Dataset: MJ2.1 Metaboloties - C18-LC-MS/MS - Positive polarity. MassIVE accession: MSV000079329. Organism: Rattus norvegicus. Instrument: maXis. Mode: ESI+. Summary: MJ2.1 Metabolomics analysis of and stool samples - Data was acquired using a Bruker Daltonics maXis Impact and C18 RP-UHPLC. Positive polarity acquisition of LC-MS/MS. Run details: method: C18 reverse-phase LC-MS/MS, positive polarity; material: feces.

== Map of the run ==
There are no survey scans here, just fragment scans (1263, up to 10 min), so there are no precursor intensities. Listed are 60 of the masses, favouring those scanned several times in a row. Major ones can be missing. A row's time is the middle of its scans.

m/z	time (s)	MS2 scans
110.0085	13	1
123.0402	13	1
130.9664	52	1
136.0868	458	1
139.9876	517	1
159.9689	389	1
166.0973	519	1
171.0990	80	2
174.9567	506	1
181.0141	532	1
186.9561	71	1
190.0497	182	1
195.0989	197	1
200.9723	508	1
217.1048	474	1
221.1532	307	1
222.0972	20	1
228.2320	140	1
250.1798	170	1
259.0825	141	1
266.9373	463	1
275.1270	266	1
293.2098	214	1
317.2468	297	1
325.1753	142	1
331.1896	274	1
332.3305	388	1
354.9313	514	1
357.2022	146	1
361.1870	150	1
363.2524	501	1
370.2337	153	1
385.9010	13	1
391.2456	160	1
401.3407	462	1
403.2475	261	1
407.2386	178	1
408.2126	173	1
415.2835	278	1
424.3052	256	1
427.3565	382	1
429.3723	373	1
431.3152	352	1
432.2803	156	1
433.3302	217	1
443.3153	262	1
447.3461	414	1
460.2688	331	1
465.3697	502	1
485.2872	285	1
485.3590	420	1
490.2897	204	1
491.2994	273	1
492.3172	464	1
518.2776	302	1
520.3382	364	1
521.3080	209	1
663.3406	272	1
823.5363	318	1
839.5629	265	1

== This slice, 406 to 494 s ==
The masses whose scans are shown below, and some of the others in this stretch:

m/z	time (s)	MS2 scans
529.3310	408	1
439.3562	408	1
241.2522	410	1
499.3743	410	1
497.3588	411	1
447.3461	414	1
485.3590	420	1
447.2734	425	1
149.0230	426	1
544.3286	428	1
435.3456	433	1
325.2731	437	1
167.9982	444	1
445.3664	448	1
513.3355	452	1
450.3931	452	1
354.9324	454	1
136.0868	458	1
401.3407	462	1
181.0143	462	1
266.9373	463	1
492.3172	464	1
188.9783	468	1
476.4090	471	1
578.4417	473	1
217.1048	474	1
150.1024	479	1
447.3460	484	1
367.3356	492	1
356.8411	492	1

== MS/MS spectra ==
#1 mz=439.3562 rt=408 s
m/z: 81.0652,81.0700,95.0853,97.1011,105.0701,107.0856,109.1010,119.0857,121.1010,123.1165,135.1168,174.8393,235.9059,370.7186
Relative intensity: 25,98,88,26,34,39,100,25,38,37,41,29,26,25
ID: Composition C30H47O2+; not identified further. (p = 0.94).
Structure candidates for C30H46O2 [M+H]+, most likely first: 5% triaconta-15,27-dien-1,12,29-triyne-3,14-diol, C#CC=CCCCCCCCCCCC=CC(O)C#CCCCCCCCCC(O)C#C; 3% C#CC(=O)C=CCCCCCCCCCC=CCCCCCCCCCC=CC(O)C#C (in silico); 92% not listed
Assigned peaks: 81.0700 C6H9+; 95.0853 C7H11+; 97.1011 C7H13+; 105.0701 C8H9+; 107.0856 C8H11+; 109.1010 C8H13+; 119.0857 C9H11+; 121.1010 C9H13+; 123.1165 C9H15+; 135.1168 C10H15+

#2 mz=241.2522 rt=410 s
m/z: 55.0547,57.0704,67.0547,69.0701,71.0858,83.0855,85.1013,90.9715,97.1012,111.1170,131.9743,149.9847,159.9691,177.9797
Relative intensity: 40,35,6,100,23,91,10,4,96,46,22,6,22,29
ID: Composition C16H33O+; not identified further. (p = 1.00).
Assigned peaks: 55.0547 C4H7+; 57.0704 C4H9+; 67.0547 C5H7+; 69.0701 C5H9+; 71.0858 C5H11+; 83.0855 C6H11+; 85.1013 C6H13+; 97.1012 C7H13+; 111.1170 C8H15+

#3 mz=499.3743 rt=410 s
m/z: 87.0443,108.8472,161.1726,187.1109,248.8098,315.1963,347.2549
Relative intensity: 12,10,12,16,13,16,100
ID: By mass alone: 87.0443 C4H7O2+. Formula candidates: C27H51N2O6+ 0.09.

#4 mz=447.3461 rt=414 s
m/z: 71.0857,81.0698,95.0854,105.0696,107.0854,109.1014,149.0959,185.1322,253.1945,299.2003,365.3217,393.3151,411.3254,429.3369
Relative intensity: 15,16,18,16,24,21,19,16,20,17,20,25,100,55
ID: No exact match. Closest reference: cholestan-6-oxo-3,5-diol (LMST01010126), CC(C)CCCC(C)C1CCC2C3CC(=O)C4(O)CC(O)CCC4(C)C3CCC12C ([M+H]+ 419.3520), shifted by +27.9949 (+CO). Likely C28H46O4, observed as [M+H]+. The scaffold is a hypothesis.
Assigned peaks: 71.0857 C5H11+; 81.0698 C6H9+; 95.0854 C7H11+; 105.0696 C8H9+; 107.0854 C8H11+; 109.1014 C8H13+; 149.0959 C10H13O+; 185.1322 C14H17+; 365.3217 C27H41+; 393.3151 C28H41O+; 411.3254 C28H43O2+; 429.3369 C28H45O3+

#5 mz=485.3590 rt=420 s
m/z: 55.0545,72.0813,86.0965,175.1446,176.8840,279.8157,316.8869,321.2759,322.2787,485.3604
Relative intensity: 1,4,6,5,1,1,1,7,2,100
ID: By mass alone: 86.0965 C5H12N+, 72.0813 C4H10N+, 55.0545 C4H7+. Formula candidates: C26H49N2O6+ 0.21.

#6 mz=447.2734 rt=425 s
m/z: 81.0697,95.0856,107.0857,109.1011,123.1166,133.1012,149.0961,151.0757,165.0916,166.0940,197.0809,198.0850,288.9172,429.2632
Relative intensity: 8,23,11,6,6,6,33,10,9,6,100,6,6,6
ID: Composition C26H39O6+; not identified further. (p = 0.98).
Assigned peaks: 81.0697 C6H9+; 95.0856 C7H11+; 107.0857 C8H11+; 109.1011 C8H13+; 123.1166 C9H15+; 133.1012 C10H13+; 149.0961 C10H13O+; 151.0757 C9H11O2+; 165.0916 C10H13O2+; 197.0809 C10H13O4+; 429.2632 C26H37O5+

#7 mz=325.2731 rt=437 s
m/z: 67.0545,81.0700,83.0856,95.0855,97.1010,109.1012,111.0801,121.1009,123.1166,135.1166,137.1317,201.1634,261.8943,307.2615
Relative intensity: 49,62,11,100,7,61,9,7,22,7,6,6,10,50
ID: Composition C20H37O3+; not identified further. (p = 1.00).
Assigned peaks: 67.0545 C5H7+; 81.0700 C6H9+; 83.0856 C6H11+; 95.0855 C7H11+; 97.1010 C7H13+; 109.1012 C8H13+; 111.0801 C7H11O+; 121.1009 C9H13+; 123.1166 C9H15+; 135.1166 C10H15+; 137.1317 C10H17+

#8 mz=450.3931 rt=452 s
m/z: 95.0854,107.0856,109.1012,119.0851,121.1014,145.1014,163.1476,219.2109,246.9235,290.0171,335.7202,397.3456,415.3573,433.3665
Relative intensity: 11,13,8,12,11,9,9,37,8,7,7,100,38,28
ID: Composition C28H52NO3+; not identified further. (p = 0.98).
Assigned peaks: 95.0854 C7H11+; 107.0856 C8H11+; 109.1012 C8H13+; 119.0851 C9H11+; 121.1014 C9H13+; 145.1014 C11H13+; 163.1476 C12H19+; 219.2109 C16H27+; 397.3456 C28H45O+; 415.3573 C28H47O2+; 433.3665 C28H49O3+

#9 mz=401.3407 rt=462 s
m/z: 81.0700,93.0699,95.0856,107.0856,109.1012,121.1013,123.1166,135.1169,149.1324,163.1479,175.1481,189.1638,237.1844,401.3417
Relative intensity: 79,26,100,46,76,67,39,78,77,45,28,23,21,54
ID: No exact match. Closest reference: Lithocholic acid, CC(CCC(=O)O)C1CCC2C3CCC4CC(O)CCC4(C)C3CCC12C ([M+H-H2O]+ 359.2945), shifted by +42.0470 (+C3H6). Ion formula C27H45O2+. The formula is firmer than the structure.
Assigned peaks: 81.0700 C6H9+; 93.0699 C7H9+; 95.0856 C7H11+; 107.0856 C8H11+; 109.1012 C8H13+; 121.1013 C9H13+; 123.1166 C9H15+; 135.1169 C10H15+; 149.1324 C11H17+; 163.1479 C12H19+; 175.1481 C13H19+; 189.1638 C14H21+; 237.1844 C15H25O2+; 401.3417 C27H45O2+ (precursor)

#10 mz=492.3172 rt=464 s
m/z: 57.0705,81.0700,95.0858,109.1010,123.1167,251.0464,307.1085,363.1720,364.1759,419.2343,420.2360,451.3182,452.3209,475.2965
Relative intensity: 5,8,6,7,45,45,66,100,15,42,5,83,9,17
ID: By mass alone: 123.1167 C9H15+, 109.1010 C8H13+, 95.0858 C7H11+, 81.0700 C6H9+, 57.0705 C4H9+.

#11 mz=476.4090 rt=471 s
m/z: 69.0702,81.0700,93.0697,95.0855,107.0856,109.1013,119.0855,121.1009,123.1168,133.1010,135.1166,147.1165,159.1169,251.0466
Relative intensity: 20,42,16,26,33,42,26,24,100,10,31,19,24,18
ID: Likely formula C30H50O3 ([M+NH4]+, ion C30H54NO3+). (p = 0.94). Likely class: Prenol lipids.
Assigned peaks: 69.0702 C5H9+; 81.0700 C6H9+; 93.0697 C7H9+; 95.0855 C7H11+; 107.0856 C8H11+; 109.1013 C8H13+; 119.0855 C9H11+; 121.1009 C9H13+; 123.1168 C9H15+; 133.1010 C10H13+; 135.1166 C10H15+; 147.1165 C11H15+; 159.1169 C12H15+

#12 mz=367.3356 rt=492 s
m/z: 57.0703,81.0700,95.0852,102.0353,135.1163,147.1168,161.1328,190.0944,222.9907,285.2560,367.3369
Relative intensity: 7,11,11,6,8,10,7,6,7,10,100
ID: Tentatively cholest-5-ene-3beta,24-diol, CC(C)C(O)CCC(C)C1CCC2C3CC=C4CC(O)CCC4(C)C3CCC12C or a related isomer (C27H46O2, [M+H-2H2O]+). (p = 0.53).
Assigned peaks: 57.0703 C4H9+; 81.0700 C6H9+; 95.0852 C7H11+; 135.1163 C10H15+; 147.1168 C11H15+; 161.1328 C12H17+; 367.3369 C27H43+ (precursor)

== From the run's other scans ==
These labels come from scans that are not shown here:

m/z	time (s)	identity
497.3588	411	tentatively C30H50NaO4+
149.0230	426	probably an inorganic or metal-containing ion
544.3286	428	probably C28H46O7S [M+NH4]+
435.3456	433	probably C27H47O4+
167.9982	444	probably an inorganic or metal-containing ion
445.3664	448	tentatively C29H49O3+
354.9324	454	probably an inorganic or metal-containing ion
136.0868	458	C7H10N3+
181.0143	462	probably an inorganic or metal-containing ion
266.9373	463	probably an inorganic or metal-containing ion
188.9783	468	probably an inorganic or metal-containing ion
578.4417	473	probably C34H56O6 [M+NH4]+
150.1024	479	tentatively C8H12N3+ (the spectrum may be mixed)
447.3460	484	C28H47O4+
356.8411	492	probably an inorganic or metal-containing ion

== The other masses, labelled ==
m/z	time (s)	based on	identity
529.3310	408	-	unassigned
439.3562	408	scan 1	C30H47O2+
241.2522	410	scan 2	C16H33O+
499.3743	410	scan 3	unassigned
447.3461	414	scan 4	probably C28H46O4 [M+H]+
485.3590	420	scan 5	unassigned
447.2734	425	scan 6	C26H39O6+
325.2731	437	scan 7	C20H37O3+
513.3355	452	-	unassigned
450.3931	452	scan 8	C28H52NO3+
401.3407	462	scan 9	C27H45O2+
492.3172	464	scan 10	unassigned
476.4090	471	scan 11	probably C30H50O3 [M+NH4]+
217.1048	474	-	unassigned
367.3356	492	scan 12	tentatively cholest-5-ene-3beta,24-diol or an isomer, C27H46O2 [M+H-2H2O]+